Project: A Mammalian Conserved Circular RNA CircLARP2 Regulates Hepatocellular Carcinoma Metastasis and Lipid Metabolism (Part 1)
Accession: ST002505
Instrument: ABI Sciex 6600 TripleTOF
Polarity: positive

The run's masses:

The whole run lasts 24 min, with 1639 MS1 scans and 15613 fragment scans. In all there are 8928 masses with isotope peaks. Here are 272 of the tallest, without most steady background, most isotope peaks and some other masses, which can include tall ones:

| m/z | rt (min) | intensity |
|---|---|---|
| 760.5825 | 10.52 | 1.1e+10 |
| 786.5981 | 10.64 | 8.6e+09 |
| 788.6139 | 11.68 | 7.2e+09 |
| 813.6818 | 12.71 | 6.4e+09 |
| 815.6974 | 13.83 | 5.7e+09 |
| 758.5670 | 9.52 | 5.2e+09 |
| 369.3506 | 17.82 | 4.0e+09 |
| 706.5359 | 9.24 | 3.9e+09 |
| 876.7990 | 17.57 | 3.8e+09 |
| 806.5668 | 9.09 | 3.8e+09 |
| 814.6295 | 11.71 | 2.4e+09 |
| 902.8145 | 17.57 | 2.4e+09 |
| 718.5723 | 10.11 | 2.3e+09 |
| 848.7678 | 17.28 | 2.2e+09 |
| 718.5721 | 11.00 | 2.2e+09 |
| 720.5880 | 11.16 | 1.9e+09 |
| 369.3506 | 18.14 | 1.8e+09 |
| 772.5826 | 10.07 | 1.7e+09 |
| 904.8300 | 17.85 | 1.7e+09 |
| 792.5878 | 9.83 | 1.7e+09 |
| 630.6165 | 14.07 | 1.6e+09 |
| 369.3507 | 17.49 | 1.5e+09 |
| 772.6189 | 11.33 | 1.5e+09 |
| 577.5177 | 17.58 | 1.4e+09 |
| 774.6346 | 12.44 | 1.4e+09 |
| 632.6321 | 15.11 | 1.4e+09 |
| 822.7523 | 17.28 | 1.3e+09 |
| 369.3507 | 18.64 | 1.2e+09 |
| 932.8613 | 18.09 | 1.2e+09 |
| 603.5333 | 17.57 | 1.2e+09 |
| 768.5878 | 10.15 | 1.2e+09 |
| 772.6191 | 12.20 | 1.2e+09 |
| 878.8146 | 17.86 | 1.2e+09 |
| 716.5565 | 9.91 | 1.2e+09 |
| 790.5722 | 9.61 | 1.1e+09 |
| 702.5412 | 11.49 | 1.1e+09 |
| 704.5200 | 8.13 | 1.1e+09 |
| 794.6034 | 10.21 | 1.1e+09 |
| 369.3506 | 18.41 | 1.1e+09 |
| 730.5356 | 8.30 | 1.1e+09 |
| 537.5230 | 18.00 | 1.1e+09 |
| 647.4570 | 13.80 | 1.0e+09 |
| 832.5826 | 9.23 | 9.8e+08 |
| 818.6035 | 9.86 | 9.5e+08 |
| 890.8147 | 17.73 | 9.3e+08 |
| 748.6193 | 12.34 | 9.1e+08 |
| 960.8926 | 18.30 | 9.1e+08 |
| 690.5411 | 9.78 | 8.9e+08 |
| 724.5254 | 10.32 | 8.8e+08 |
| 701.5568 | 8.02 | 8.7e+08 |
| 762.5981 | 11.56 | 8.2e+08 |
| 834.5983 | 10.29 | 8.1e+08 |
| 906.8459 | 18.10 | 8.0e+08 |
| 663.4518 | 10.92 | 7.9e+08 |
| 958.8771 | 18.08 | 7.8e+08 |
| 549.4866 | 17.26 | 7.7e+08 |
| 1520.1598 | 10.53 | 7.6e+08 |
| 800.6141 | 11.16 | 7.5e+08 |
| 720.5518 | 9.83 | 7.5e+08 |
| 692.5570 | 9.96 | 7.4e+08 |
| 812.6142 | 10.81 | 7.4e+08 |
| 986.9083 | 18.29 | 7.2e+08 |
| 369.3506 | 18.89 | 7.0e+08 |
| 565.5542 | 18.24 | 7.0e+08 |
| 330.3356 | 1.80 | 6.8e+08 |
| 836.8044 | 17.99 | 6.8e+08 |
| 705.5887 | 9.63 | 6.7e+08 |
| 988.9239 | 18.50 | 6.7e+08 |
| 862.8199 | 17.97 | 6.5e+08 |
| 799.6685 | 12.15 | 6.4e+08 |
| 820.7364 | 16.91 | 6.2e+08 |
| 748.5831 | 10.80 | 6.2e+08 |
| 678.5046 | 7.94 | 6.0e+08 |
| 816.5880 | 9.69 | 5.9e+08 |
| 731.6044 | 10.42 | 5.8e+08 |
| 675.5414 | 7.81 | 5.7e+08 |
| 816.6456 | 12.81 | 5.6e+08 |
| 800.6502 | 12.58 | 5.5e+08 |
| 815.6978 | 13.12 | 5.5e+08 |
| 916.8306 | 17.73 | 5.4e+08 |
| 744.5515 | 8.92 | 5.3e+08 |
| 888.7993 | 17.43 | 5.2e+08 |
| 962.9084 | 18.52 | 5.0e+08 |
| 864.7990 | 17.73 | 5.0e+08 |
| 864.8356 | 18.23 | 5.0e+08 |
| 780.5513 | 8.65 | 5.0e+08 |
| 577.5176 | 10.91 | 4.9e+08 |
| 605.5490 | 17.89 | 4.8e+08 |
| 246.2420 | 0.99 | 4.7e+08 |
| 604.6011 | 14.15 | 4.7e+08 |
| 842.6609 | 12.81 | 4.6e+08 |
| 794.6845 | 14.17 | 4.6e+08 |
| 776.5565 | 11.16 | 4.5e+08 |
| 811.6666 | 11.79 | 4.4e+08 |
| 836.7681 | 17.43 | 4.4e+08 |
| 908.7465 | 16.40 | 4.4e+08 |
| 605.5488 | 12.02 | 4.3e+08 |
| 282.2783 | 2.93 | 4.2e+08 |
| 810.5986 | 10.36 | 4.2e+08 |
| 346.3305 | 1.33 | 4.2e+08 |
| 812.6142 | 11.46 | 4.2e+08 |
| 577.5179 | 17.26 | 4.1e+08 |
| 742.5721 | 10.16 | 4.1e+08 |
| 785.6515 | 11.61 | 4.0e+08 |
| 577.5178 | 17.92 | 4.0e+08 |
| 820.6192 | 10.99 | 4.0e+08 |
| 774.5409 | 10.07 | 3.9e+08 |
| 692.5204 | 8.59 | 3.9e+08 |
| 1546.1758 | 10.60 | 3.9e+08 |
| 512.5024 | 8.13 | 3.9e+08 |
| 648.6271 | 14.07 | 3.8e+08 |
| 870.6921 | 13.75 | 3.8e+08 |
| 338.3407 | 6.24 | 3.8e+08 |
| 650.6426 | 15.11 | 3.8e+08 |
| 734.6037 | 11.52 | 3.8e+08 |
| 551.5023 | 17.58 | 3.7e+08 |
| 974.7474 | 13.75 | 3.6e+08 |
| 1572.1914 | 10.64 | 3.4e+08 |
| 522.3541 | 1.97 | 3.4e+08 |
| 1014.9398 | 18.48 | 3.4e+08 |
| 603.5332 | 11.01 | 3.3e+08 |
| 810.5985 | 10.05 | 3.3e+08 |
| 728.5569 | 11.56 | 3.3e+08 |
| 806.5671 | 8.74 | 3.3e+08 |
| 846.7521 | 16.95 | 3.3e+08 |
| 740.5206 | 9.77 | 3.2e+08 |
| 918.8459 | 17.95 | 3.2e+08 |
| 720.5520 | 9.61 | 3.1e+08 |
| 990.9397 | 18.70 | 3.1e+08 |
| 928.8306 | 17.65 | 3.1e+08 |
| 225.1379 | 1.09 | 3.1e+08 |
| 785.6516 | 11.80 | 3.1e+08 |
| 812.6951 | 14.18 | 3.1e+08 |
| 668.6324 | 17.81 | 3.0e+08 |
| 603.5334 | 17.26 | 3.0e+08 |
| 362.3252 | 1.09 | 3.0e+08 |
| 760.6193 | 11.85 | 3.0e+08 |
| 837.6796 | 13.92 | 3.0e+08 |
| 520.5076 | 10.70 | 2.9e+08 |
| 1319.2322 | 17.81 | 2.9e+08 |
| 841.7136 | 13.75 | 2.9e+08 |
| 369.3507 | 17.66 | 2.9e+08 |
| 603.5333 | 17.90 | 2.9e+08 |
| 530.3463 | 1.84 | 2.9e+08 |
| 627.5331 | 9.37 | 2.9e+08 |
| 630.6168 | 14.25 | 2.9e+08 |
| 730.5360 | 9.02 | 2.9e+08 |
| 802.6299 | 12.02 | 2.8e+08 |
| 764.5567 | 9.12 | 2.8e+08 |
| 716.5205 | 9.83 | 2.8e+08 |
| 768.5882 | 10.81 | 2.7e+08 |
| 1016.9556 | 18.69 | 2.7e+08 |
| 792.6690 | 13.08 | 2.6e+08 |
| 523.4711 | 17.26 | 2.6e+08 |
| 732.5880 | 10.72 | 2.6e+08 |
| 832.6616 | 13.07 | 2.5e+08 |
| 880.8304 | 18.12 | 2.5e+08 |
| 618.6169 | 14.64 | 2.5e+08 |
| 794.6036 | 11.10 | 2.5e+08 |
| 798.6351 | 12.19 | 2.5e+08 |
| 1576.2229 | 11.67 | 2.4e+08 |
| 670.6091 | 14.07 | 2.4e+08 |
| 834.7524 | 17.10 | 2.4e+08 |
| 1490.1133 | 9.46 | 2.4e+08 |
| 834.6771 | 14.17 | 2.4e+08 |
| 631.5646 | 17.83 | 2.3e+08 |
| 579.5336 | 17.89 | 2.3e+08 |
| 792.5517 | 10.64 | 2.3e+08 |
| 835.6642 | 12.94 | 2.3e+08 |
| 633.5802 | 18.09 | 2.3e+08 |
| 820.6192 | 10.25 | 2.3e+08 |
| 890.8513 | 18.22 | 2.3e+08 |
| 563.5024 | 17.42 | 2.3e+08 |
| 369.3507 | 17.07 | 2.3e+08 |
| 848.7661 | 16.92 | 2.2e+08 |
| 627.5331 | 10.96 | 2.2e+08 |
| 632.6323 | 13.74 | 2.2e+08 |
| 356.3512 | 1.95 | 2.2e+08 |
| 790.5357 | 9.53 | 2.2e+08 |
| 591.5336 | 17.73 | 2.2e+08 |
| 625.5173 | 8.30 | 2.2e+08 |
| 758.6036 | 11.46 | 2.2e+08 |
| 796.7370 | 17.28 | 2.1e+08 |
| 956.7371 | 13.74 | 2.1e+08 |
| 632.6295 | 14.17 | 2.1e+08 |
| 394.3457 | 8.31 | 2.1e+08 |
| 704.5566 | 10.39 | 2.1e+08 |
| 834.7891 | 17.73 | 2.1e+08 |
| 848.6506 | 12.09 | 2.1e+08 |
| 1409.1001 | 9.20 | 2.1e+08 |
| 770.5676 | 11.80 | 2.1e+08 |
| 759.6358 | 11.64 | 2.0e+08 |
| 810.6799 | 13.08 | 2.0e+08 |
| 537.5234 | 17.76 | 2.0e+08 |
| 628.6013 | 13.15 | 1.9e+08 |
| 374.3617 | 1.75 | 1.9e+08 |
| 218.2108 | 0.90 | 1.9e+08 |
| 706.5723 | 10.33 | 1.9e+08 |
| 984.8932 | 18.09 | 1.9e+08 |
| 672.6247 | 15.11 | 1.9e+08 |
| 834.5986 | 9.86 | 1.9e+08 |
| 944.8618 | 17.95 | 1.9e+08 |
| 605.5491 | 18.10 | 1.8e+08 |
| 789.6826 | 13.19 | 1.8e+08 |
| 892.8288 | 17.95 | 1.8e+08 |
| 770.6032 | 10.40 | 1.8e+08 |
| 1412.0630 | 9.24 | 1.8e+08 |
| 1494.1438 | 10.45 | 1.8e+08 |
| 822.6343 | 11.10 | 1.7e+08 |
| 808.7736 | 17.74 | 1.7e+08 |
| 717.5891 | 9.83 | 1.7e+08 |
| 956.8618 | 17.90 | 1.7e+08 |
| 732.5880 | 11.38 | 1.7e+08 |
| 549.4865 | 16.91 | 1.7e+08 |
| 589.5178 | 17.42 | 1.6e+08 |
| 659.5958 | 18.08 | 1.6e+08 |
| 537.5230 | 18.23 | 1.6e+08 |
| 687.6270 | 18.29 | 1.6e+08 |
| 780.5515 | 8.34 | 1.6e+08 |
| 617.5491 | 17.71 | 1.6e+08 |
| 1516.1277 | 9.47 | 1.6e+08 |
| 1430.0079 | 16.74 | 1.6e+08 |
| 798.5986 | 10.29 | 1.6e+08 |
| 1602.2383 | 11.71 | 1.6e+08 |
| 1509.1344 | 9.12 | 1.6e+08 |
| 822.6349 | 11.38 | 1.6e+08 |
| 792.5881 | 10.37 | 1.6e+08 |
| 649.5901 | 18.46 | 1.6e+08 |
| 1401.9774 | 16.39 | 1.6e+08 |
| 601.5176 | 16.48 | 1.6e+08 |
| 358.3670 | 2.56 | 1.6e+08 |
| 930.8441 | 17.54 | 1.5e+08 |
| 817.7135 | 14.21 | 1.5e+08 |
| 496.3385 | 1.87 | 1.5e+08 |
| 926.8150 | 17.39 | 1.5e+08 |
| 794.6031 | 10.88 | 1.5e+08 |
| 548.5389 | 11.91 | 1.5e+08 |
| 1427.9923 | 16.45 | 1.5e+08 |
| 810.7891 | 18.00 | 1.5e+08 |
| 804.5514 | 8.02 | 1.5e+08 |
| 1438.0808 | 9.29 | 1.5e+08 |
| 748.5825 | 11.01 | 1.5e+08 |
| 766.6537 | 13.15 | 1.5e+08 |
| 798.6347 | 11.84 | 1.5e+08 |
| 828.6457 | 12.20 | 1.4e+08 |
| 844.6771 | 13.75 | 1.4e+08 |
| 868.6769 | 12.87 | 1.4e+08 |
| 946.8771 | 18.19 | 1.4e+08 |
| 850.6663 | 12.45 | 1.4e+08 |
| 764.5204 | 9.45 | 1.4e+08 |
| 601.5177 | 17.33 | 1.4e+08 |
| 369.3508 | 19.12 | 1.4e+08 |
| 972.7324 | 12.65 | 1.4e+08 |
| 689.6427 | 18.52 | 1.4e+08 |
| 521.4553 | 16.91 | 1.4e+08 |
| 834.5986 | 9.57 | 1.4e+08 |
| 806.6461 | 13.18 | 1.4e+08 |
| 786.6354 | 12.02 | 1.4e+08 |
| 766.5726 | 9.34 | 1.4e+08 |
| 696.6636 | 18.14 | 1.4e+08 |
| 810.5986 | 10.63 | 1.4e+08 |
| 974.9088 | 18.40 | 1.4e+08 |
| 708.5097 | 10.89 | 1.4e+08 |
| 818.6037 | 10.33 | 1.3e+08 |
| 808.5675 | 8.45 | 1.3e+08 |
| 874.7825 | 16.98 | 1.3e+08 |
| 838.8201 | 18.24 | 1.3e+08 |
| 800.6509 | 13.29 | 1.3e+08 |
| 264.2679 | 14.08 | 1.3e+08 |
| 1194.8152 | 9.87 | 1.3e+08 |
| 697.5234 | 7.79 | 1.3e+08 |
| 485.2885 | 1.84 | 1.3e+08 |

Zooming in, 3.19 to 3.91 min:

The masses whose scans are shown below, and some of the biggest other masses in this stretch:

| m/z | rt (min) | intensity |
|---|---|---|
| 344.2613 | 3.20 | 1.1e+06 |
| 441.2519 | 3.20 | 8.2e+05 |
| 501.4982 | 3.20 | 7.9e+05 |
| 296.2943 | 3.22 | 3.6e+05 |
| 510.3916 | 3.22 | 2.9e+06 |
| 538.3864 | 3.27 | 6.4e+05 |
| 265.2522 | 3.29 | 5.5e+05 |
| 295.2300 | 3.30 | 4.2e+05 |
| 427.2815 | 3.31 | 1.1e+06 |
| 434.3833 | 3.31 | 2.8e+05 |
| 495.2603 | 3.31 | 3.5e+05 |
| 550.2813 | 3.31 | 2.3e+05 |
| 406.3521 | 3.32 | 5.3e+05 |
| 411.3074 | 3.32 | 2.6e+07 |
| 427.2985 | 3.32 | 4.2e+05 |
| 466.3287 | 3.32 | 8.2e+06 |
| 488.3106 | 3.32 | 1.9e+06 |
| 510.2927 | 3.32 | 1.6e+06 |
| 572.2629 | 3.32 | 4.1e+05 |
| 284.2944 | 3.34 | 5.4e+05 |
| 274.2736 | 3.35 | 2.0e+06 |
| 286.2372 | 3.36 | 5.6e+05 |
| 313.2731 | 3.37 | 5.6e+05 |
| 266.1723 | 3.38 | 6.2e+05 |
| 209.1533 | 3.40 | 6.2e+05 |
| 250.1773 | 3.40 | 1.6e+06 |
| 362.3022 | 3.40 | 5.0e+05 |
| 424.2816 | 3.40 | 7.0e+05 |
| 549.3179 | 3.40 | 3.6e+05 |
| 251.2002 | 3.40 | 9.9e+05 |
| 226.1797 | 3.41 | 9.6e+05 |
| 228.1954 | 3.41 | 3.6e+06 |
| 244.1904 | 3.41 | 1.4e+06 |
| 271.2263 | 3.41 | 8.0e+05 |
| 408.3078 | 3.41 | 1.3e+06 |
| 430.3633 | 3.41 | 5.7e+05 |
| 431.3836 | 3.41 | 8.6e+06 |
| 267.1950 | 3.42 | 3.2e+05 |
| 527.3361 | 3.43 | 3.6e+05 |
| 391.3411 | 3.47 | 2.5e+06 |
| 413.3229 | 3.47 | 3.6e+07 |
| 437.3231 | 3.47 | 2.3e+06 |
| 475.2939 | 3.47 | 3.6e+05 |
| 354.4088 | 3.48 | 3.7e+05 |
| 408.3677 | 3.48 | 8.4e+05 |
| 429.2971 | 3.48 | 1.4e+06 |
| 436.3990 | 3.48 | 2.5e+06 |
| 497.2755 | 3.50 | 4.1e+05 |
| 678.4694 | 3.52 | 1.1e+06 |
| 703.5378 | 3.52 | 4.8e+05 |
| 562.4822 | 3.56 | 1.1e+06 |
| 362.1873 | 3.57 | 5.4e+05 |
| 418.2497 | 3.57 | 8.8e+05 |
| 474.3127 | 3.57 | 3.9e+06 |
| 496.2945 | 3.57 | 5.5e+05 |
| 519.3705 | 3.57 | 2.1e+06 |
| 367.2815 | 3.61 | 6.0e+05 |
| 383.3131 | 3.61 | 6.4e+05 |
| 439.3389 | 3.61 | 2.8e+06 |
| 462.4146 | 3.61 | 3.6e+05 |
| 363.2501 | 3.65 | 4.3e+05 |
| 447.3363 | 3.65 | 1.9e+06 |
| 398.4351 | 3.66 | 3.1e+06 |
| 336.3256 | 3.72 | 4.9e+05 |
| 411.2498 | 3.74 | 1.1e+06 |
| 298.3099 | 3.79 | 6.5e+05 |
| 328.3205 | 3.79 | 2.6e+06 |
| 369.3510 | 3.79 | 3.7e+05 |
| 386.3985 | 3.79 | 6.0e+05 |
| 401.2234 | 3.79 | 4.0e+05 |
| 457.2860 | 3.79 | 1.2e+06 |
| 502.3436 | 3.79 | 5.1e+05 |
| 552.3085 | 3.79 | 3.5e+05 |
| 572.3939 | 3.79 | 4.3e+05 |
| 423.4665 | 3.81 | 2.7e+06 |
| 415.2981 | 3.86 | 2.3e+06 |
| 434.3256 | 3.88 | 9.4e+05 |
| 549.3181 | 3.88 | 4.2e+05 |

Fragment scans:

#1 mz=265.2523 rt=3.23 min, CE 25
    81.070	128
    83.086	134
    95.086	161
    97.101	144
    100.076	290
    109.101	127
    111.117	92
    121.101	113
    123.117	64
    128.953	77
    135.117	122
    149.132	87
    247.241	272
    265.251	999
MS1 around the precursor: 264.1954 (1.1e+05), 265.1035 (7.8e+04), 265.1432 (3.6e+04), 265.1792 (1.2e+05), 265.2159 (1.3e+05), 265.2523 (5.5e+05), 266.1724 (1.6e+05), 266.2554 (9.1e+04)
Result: Low-mass fragments fit 149.132 C11H17+, 135.117 C10H15+, 123.117 C9H15+, 121.101 C9H13+, 111.117 C8H15+, 109.101 C8H13+, 97.101 C7H13+, 95.086 C7H11+, 83.086 C6H11+, 81.070 C6H9+.

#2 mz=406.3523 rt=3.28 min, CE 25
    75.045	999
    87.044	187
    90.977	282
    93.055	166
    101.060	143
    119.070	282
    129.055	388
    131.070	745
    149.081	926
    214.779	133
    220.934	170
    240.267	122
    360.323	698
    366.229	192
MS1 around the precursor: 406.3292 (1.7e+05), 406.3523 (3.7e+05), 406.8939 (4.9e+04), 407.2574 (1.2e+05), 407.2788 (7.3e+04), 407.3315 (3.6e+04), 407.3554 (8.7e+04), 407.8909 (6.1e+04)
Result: Tentative formulas, best first: C22H48NO5+ 0.83. Top candidate: [M+NH4]+ of C22H44O5. Assuming C22H48NO5+: fragment formulas: 149.081 C6H13O4+, 131.070 C6H11O3+, 129.055 C6H9O3+, 119.070 C5H11O3+, 101.060 C5H9O2+, 93.055 C3H9O3+, 87.044 C4H7O2+, 75.045 C3H7O2+.

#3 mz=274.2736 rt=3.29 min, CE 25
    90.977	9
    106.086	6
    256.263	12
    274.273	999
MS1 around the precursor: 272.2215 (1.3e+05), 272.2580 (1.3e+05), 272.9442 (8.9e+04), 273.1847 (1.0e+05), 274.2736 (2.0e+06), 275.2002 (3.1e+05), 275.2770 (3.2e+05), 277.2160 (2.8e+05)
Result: Ion formula C16H36NO2+; adduct and structure open.
Annotated peaks: 274.273: C16H36NO2+ (precursor) | 256.263: C16H34NO+ loss of H2O | 106.086: C4H12NO2+

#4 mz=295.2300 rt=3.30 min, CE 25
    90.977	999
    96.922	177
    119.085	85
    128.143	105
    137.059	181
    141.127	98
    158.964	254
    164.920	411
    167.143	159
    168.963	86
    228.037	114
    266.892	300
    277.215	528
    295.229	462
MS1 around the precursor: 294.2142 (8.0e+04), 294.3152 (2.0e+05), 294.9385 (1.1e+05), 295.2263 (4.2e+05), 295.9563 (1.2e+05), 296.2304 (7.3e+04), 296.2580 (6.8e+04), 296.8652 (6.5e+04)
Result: No confident match or formula.

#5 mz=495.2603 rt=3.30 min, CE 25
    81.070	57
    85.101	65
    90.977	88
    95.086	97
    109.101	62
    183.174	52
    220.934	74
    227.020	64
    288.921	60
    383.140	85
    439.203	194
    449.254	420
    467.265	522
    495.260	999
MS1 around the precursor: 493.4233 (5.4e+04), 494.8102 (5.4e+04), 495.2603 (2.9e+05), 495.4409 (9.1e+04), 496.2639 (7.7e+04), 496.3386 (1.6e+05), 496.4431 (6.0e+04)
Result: Low-mass fragments fit 109.101 C8H13+, 95.086 C7H11+, 85.101 C6H13+, 81.070 C6H9+.

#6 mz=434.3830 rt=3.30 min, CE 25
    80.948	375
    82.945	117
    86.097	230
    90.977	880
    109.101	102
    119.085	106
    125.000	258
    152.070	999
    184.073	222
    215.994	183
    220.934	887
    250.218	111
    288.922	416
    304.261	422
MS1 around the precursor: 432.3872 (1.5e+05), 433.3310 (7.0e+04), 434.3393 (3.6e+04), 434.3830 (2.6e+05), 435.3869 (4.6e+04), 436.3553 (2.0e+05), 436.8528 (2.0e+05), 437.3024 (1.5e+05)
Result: Low-mass fragments fit 152.070 C8H10NO2+, 119.085 C9H11+, 109.101 C8H13+, 86.097 C5H12N+.

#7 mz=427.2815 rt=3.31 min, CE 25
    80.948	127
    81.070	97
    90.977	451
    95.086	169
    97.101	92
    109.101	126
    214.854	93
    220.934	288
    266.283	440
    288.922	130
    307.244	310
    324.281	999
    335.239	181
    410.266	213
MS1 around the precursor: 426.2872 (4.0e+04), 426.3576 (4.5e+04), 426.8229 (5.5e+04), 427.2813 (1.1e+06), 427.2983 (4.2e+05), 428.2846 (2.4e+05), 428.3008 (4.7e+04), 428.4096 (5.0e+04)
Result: Low-mass fragments fit 109.101 C8H13+, 97.101 C7H13+, 95.086 C7H11+, 81.070 C6H9+.

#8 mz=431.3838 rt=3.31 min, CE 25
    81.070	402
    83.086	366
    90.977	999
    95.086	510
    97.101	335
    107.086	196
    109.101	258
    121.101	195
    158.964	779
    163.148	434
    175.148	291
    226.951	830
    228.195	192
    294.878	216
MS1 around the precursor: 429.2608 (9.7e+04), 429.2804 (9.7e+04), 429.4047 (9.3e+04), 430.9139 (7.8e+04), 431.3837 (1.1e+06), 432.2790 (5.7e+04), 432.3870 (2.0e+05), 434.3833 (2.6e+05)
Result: Low-mass fragments fit 121.101 C9H13+, 109.101 C8H13+, 107.086 C8H11+, 97.101 C7H13+, 95.086 C7H11+, 83.086 C6H11+.

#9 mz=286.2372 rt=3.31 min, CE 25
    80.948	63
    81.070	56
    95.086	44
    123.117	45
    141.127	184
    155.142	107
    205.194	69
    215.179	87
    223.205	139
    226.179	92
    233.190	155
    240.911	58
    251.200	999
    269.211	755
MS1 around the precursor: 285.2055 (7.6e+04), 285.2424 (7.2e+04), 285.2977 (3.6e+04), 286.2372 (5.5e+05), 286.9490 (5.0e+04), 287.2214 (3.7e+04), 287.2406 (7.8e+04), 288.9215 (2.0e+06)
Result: Ion C16H32NO3+, likely [M+NH4]+ of C16H28O3; structure open.
Annotated peaks: 269.211: C16H29O3+ loss of NH3 | 251.200: C16H27O2+ loss of H2O + NH3 | 233.190: C16H25O+ loss of 2 H2O + NH3 | 226.179: C13H24NO2+ loss of C3H8O | 223.205: C15H27O+ loss of CH5NO2 | 215.179: C16H23+ | 205.194: C15H25+ | 155.142: C10H19O+ | 141.127: C9H17O+ | 123.117: C9H15+ | 95.086: C7H11+ | 81.070: C6H9+

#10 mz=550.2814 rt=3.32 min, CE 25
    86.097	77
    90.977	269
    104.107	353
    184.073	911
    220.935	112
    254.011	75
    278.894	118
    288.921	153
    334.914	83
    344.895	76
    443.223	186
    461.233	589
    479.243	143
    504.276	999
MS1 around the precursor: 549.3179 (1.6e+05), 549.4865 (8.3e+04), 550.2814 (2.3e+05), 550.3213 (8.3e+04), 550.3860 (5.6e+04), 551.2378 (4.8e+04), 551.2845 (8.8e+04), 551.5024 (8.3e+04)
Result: Low-mass fragments fit 104.107 C5H14NO+, 86.097 C5H12N+. Possible markers: 104.107 (choline).

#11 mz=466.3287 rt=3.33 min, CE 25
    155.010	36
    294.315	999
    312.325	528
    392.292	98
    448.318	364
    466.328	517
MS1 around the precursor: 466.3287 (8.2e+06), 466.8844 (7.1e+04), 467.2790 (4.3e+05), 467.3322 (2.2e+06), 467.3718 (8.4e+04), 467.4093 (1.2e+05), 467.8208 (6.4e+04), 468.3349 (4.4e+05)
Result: Ion C23H49NO6P+, likely [M+H]+ of C23H48NO6P; structure open.
Annotated peaks: 466.328: C23H49NO6P+ (precursor) | 448.318: C23H47NO5P+ loss of H2O | 392.292: C20H43NO4P+ loss of C3H6O2 | 312.325: C20H42NO+ | 294.315: C20H40N+

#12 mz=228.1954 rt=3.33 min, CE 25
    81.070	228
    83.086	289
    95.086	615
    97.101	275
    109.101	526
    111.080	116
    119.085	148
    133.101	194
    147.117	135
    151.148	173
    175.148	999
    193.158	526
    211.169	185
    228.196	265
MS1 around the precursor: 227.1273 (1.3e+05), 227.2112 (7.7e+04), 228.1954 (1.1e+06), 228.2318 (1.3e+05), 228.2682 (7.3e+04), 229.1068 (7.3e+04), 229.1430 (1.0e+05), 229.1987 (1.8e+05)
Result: Ion formula C13H26NO2+; adduct and structure open. Likely class: Fatty Acyls.
Annotated peaks: 228.196: C13H26NO2+ (precursor) | 211.169: C13H23O2+ loss of NH3 | 193.158: C13H21O+ loss of H2O + NH3 | 175.148: C13H19+ loss of 2 H2O + NH3 | 151.148: C11H19+ loss of C2H7NO2 | 147.117: C11H15+ | 133.101: C10H13+ | 119.085: C9H11+ | 111.080: C7H11O+ | 109.101: C8H13+ | 97.101: C7H13+ | 95.086: C7H11+ | 83.086: C6H11+ | 81.070: C6H9+

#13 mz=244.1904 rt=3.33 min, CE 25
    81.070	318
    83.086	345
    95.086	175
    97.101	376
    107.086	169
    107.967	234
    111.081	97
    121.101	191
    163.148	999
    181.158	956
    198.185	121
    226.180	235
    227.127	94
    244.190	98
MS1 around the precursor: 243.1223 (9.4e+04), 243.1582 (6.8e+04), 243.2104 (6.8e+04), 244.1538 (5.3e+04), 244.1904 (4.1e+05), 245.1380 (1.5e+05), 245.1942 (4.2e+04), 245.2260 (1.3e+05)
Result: Ion formula C13H26NO3+; adduct and structure open.
Annotated peaks: 244.190: C13H26NO3+ (precursor) | 226.180: C13H24NO2+ loss of H2O | 198.185: C12H24NO+ loss of CH2O2 | 181.158: C12H21O+ loss of CH5NO2 | 163.148: C12H19+ | 121.101: C9H13+ | 111.081: C7H11O+ | 107.086: C8H11+ | 97.101: C7H13+ | 95.086: C7H11+ | 83.086: C6H11+ | 81.070: C6H9+

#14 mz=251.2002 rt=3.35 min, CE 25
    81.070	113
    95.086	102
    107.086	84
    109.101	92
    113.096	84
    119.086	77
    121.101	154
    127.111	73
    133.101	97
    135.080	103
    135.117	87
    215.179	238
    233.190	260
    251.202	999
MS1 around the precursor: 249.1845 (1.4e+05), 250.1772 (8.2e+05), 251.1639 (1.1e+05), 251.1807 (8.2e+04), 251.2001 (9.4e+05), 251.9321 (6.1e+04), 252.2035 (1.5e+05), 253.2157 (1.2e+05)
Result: Ion formula C16H27O2+; adduct and structure open.
Annotated peaks: 251.202: C16H27O2+ (precursor) | 233.190: C16H25O+ loss of H2O | 215.179: C16H23+ loss of 2 H2O | 135.117: C10H15+ | 135.080: C9H11O+ | 133.101: C10H13+ | 127.111: C8H15O+ | 121.101: C9H13+ | 119.086: C9H11+ | 113.096: C7H13O+ | 109.101: C8H13+ | 107.086: C8H11+ | 95.086: C7H11+ | 81.070: C6H9+

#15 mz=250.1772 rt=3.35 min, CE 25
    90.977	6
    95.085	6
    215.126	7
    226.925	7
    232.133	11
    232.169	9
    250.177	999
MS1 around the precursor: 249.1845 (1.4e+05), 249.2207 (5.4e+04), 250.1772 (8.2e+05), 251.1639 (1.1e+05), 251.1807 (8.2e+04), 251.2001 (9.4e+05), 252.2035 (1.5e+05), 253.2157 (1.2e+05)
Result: Ion formula C13H25NNaO2+; adduct and structure open. Another ion of the same compound would help confirm this.

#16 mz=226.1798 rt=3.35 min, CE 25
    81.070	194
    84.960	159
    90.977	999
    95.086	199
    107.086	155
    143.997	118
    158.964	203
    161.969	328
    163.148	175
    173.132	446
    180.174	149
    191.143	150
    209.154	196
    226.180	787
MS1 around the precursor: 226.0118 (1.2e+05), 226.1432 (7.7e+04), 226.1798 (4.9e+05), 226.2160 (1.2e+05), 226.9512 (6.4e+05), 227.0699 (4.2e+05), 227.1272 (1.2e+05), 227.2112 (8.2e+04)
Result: Comes out with scan 13, and together they fit one molecule, C13H25NO3, as [M+H]+ there and [M+H-H2O]+ here. The ion is then C13H24NO2+.

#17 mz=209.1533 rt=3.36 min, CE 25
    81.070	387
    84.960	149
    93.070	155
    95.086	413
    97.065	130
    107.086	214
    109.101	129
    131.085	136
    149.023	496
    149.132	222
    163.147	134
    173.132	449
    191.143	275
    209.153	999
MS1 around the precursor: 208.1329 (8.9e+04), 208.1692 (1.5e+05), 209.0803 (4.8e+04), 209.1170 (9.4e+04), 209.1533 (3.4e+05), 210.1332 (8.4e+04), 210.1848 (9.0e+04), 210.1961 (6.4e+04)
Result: Ion formula C13H21O2+; adduct and structure open.
Annotated peaks: 209.153: C13H21O2+ (precursor) | 191.143: C13H19O+ loss of H2O | 173.132: C13H17+ loss of 2 H2O | 163.147: C12H19+ loss of CH2O2 | 149.132: C11H17+ loss of C2H4O2 | 131.085: C10H11+ | 109.101: C8H13+ | 107.086: C8H11+ | 97.065: C6H9O+ | 95.086: C7H11+ | 93.070: C7H9+ | 81.070: C6H9+

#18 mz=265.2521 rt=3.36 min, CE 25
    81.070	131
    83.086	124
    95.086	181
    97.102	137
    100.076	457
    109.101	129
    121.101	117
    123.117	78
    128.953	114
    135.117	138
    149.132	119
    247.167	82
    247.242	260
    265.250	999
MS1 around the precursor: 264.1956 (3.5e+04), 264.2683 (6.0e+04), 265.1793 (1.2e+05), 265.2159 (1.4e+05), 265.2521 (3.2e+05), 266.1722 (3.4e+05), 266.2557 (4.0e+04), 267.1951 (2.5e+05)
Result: Neutral losses: H2O to 247.242. Low-mass fragments fit 149.132 C11H17+, 135.117 C10H15+, 123.117 C9H15+, 121.101 C9H13+, 109.101 C8H13+, 97.102 C7H13+, 95.086 C7H11+, 83.086 C6H11+, 81.070 C6H9+.

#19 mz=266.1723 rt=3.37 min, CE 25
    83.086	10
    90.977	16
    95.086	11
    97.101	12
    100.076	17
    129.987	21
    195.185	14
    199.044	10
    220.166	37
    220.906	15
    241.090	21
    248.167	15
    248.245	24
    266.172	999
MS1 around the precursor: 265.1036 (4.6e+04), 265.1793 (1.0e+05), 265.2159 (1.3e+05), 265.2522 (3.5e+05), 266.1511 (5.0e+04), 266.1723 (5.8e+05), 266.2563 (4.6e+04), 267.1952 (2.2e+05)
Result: Appears at about the same time as scan 13, and the two masses fit one molecule, C13H25NO3, as [M+H]+ there and [M+Na]+ here. So this ion is probably C13H25NNaO3+.

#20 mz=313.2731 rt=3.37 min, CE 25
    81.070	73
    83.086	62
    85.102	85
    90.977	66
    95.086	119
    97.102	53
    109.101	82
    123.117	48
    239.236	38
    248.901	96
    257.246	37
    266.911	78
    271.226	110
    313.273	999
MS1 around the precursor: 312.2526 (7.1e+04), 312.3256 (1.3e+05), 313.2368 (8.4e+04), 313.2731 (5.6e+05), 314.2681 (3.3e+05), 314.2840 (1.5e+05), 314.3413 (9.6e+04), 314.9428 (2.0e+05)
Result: Probably MG 16:0, C19H38O4, as [M+H-H2O]+.
Annotated peaks: 313.273: C19H37O3+ (precursor) | 123.117: C9H15+ | 109.101: C8H13+ | 97.102: C7H13+ | 95.086: C7H11+ | 85.102: C6H13+ | 83.086: C6H11+ | 81.070: C6H9+

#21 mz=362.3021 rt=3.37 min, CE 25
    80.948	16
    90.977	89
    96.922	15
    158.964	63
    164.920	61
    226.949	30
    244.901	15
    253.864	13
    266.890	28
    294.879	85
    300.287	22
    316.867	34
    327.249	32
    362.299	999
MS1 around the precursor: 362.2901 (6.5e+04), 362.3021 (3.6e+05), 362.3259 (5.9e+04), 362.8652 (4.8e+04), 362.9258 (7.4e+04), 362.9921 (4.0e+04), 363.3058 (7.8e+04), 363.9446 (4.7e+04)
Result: Not annotated.

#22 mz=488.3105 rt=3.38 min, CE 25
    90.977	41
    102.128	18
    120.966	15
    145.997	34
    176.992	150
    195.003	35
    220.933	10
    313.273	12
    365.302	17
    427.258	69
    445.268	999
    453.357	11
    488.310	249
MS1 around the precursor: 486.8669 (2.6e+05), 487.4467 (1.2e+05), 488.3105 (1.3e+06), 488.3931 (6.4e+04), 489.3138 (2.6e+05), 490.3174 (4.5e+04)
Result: Appears at about the same time as scan 11, and the two masses fit one molecule, C23H48NO6P, as [M+H]+ there and [M+Na]+ here. Probably LPE O-18:1, C23H48NO6P, as [M+Na]+.
Annotated peaks: 488.310: C23H48NNaO6P+ (precursor) | 445.268: C21H43NaO6P+ loss of C2H5N | 427.258: C21H41NaO5P+ loss of C2H7NO | 176.992: C3H7NaO5P+

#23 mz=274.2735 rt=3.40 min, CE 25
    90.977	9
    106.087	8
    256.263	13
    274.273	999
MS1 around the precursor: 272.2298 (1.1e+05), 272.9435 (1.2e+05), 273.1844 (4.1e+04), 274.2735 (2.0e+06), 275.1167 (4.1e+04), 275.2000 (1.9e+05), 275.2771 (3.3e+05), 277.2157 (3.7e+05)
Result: Ion formula C16H36NO2+; adduct and structure open.
Annotated peaks: 274.273: C16H36NO2+ (precursor) | 256.263: C16H34NO+ loss of H2O | 106.087: C4H12NO2+

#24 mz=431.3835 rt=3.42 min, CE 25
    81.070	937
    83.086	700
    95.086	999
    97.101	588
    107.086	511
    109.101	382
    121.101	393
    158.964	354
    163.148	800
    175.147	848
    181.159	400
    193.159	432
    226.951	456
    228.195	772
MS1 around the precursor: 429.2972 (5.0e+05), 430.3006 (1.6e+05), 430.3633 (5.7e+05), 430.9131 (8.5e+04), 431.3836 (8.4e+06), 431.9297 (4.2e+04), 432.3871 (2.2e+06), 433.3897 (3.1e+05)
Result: Low-mass fragments fit 163.148 C12H19+, 121.101 C9H13+, 109.101 C8H13+, 107.086 C8H11+, 97.101 C7H13+, 95.086 C7H11+, 81.070 C6H9+.

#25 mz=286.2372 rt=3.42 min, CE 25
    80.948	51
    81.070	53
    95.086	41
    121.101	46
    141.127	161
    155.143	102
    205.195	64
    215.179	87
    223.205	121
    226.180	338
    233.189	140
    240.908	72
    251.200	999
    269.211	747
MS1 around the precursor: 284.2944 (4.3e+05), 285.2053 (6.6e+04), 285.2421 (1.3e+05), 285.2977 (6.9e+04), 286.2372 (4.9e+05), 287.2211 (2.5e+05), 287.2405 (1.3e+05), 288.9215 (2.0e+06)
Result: Ion formula C16H32NO3+; adduct and structure open.
Annotated peaks: 269.211: C16H29O3+ loss of NH3 | 251.200: C16H27O2+ loss of H2O + NH3 | 233.189: C16H25O+ loss of 2 H2O + NH3 | 226.180: C13H24NO2+ loss of C3H8O | 223.205: C15H27O+ loss of CH5NO2 | 215.179: C16H23+ | 205.195: C15H25+ | 155.143: C10H19O+ | 141.127: C9H17O+ | 121.101: C9H13+ | 95.086: C7H11+ | 81.070: C6H9+

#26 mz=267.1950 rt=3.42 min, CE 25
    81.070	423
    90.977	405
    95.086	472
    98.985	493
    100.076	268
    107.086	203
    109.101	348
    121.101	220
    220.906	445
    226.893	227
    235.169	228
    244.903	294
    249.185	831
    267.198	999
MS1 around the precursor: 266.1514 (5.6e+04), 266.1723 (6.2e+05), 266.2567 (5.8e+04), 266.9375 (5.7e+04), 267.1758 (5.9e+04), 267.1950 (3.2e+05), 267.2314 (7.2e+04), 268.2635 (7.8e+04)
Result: Neutral losses: H2O to 249.185, CH4O to 235.169. Low-mass fragments fit 121.101 C9H13+, 109.101 C8H13+, 107.086 C8H11+, 95.086 C7H11+, 81.070 C6H9+.

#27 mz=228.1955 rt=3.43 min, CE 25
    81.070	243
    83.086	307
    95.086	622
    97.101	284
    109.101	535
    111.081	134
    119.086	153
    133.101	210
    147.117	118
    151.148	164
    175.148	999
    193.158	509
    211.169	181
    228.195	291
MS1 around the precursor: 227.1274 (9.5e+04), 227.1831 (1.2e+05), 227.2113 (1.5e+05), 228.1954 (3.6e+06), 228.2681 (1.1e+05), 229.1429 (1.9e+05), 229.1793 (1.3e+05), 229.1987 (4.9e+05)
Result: Ion formula C13H26NO2+; adduct and structure open. Likely class: Fatty Acyls.
Annotated peaks: 228.195: C13H26NO2+ (precursor) | 211.169: C13H23O2+ loss of NH3 | 193.158: C13H21O+ loss of H2O + NH3 | 175.148: C13H19+ loss of 2 H2O + NH3 | 151.148: C11H19+ loss of C2H7NO2 | 147.117: C11H15+ | 133.101: C10H13+ | 119.086: C9H11+ | 111.081: C7H11O+ | 109.101: C8H13+ | 97.101: C7H13+ | 95.086: C7H11+ | 83.086: C6H11+ | 81.070: C6H9+

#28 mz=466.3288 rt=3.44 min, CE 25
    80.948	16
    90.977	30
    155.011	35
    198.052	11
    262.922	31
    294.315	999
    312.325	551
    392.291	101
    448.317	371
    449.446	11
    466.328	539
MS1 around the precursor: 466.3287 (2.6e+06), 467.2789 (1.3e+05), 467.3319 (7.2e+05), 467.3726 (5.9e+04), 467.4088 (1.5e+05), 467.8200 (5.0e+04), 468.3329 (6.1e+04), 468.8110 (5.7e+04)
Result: Elutes with scan 22, and together they fit one molecule, C23H48NO6P, as [M+Na]+ there and [M+H]+ here. The ion is then C23H49NO6P+.
Annotated peaks: 466.328: C23H49NO6P+ (precursor) | 312.325: C20H42NO+ | 294.315: C20H40N+

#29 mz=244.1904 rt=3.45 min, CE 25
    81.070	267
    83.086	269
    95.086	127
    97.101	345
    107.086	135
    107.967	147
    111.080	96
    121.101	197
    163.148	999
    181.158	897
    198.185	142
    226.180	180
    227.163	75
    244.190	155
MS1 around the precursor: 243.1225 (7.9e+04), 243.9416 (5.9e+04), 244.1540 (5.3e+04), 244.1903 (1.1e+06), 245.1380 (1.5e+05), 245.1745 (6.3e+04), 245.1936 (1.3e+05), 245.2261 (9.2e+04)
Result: Ion formula C13H26NO3+; adduct and structure open.
Annotated peaks: 244.190: C13H26NO3+ (precursor) | 227.163: C13H23O3+ loss of NH3 | 226.180: C13H24NO2+ loss of H2O | 198.185: C12H24NO+ loss of CH2O2 | 181.158: C12H21O+ loss of CH5NO2 | 163.148: C12H19+ | 121.101: C9H13+ | 111.080: C7H11O+ | 107.086: C8H11+ | 97.101: C7H13+ | 95.086: C7H11+ | 83.086: C6H11+ | 81.070: C6H9+

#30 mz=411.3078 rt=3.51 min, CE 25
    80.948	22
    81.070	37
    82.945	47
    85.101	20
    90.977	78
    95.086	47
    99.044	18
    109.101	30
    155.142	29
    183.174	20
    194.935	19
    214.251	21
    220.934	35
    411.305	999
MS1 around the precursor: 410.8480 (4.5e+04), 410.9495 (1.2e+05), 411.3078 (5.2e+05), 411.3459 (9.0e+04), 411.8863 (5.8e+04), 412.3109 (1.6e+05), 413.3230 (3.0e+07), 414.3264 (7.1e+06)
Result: Low-mass fragments fit 109.101 C8H13+, 99.044 C5H7O2+, 95.086 C7H11+, 85.101 C6H13+.

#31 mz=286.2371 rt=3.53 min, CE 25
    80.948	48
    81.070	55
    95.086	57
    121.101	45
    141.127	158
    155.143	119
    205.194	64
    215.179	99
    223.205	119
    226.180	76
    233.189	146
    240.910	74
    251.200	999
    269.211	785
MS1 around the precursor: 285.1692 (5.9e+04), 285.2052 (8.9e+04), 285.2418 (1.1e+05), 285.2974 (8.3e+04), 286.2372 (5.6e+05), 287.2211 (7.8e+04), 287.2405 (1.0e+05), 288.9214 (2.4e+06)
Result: Ion C16H32NO3+, likely [M+NH4]+ of C16H28O3; structure open.
Annotated peaks: 269.211: C16H29O3+ loss of NH3 | 251.200: C16H27O2+ loss of H2O + NH3 | 226.180: C13H24NO2+ loss of C3H8O | 223.205: C15H27O+ loss of CH5NO2 | 215.179: C16H23+ | 205.194: C15H25+ | 155.143: C10H19O+ | 141.127: C9H17O+ | 121.101: C9H13+ | 95.086: C7H11+ | 81.070: C6H9+

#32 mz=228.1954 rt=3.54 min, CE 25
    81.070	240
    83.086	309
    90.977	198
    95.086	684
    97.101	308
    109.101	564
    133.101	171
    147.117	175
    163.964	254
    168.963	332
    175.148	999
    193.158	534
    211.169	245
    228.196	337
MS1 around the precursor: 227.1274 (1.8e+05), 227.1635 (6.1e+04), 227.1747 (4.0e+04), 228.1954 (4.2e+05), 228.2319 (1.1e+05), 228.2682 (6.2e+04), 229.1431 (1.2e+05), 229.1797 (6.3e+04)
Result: Ion formula C13H26NO2+; adduct and structure open. Likely class: Fatty Acyls.
Annotated peaks: 228.196: C13H26NO2+ (precursor) | 211.169: C13H23O2+ loss of NH3 | 193.158: C13H21O+ loss of H2O + NH3 | 175.148: C13H19+ loss of 2 H2O + NH3 | 147.117: C11H15+ | 133.101: C10H13+ | 109.101: C8H13+ | 97.101: C7H13+ | 95.086: C7H11+ | 83.086: C6H11+ | 81.070: C6H9+

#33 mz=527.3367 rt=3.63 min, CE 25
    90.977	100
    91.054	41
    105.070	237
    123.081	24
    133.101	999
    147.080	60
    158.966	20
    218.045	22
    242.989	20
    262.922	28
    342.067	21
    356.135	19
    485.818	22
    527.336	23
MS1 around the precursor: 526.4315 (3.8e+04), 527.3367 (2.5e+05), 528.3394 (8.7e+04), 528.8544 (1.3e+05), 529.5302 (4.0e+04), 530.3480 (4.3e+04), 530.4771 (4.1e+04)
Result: Best ion formula, uncertain: C32H47O6+. A better scan would help confirm this.
Annotated peaks: 527.336: C32H47O6+ (precursor) | 147.080: C10H11O+ | 133.101: C10H13+ | 105.070: C8H9+ | 91.054: C7H7+

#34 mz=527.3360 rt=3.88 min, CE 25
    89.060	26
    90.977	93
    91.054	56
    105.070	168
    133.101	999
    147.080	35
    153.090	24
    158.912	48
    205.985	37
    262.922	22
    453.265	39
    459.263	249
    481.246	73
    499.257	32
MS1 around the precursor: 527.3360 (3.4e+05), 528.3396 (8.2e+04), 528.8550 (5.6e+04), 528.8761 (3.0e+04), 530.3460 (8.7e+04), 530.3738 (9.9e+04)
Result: Ion C32H47O6+, likely [M+H]+ of C32H46O6; structure open. A better scan would help confirm this.
Annotated peaks: 133.101: C10H13+ | 105.070: C8H9+ | 91.054: C7H7+

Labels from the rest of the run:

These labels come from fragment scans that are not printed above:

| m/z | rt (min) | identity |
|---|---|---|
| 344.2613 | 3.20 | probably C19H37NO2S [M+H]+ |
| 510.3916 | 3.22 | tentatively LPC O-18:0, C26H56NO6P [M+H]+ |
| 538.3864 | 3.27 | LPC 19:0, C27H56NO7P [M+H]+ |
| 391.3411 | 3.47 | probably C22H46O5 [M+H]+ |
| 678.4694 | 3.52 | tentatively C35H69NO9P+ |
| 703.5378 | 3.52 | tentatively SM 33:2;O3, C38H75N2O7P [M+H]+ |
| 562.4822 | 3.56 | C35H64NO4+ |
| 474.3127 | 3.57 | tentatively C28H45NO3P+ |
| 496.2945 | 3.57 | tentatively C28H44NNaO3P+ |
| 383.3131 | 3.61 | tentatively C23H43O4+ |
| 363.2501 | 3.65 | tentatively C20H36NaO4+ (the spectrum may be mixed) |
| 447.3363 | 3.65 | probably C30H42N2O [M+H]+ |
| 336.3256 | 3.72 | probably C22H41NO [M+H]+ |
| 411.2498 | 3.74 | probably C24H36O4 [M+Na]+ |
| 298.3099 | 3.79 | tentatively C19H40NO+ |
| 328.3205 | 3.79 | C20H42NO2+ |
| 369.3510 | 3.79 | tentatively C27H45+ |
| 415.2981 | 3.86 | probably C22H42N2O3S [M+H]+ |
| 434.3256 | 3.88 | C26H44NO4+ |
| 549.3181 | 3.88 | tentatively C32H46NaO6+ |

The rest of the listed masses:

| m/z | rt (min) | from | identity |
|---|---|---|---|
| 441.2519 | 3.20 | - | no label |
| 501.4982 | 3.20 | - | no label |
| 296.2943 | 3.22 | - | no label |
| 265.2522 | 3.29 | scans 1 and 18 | no label |
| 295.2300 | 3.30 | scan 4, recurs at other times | no label (perhaps background, or a peak's tail) |
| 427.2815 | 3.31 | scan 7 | no label |
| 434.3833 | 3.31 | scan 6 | no label |
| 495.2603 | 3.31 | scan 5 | no label |
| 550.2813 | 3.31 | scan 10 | no label |
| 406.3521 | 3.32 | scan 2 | no label |
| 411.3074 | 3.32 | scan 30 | no label |
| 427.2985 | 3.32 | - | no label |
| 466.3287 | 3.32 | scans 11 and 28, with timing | probably [M+H]+ of the molecule that gives 488.3106 (likely LPE O-18:1) |
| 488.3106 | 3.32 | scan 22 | likely LPE O-18:1, C23H48NO6P [M+Na]+ |
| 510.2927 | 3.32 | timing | probably [M+2Na-H]+ of the molecule that gives 488.3106 (likely LPE O-18:1) |
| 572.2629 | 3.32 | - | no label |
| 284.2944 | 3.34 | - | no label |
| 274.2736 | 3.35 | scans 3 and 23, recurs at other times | C16H36NO2+ (perhaps background, or a peak's tail) |
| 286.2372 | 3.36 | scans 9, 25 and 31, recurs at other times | probably C16H28O3 [M+NH4]+ (perhaps background, or a peak's tail) |
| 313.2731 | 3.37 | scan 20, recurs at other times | likely MG 16:0, C19H38O4 [M+H-H2O]+ (perhaps background, or a peak's tail) |
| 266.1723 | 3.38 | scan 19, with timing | probably [M+Na]+ of the molecule that gives 244.1904 (C13H25NO3) |
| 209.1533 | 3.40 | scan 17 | C13H21O2+ |
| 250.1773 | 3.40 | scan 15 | probably C13H25NNaO2+ |
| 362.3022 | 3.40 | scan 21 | no label |
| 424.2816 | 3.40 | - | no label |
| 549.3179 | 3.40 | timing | probably [M+Na]+ of the molecule that gives 527.3361 (C32H46O6) |
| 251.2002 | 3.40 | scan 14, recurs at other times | C16H27O2+ (perhaps background, or a peak's tail) |
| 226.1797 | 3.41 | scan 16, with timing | probably [M+H-H2O]+ of the molecule that gives 244.1904 (C13H25NO3) |
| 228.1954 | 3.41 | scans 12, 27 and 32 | C13H26NO2+ |
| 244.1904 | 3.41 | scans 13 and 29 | C13H26NO3+, which with 266.1723 and 226.1797 fits [M+H]+ of C13H25NO3 |
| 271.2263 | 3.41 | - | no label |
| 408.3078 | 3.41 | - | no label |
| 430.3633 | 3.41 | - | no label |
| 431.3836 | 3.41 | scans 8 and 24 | no label |
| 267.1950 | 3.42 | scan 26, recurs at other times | no label (perhaps background, or a peak's tail) |
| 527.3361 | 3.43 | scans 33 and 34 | probably C32H46O6 [M+H]+ |
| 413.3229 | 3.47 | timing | probably [M+Na]+ of the molecule that gives 391.3411 (C22H46O5) |
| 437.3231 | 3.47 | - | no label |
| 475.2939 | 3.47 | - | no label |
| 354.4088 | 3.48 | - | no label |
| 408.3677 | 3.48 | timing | probably [M+NH4]+ of the molecule that gives 391.3411 (C22H46O5) |
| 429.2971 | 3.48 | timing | probably [M+K]+ of the molecule that gives 391.3411 (C22H46O5) |
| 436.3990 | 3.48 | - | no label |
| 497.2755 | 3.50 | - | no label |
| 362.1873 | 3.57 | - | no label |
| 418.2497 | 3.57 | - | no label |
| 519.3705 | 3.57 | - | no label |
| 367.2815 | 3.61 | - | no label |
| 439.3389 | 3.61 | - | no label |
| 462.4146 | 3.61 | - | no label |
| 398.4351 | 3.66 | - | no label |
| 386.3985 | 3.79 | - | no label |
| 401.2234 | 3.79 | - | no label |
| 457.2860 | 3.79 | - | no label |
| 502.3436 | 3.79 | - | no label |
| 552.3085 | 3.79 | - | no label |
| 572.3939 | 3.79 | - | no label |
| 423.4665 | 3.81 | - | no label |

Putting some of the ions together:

- At 3.32 min, 3 masses probably come from one molecule, likely LPE O-18:1 (C23H48NO6P): 488.3106 [M+Na]+, 466.3287 [M+H]+ and 510.2927 [M+2Na-H]+.
- At 3.41 min, 3 masses probably come from one molecule, C13H25NO3: 244.1904 [M+H]+, 266.1723 [M+Na]+ and 226.1797 [M+H-H2O]+.
- At 3.43 min, 2 masses probably come from one molecule, C32H46O6: 527.3361 [M+H]+ and 549.3179 [M+Na]+.
- At 3.47 min, 4 masses probably come from one molecule, C22H46O5: 391.3411 [M+H]+, 413.3229 [M+Na]+, 408.3677 [M+NH4]+ and 429.2971 [M+K]+.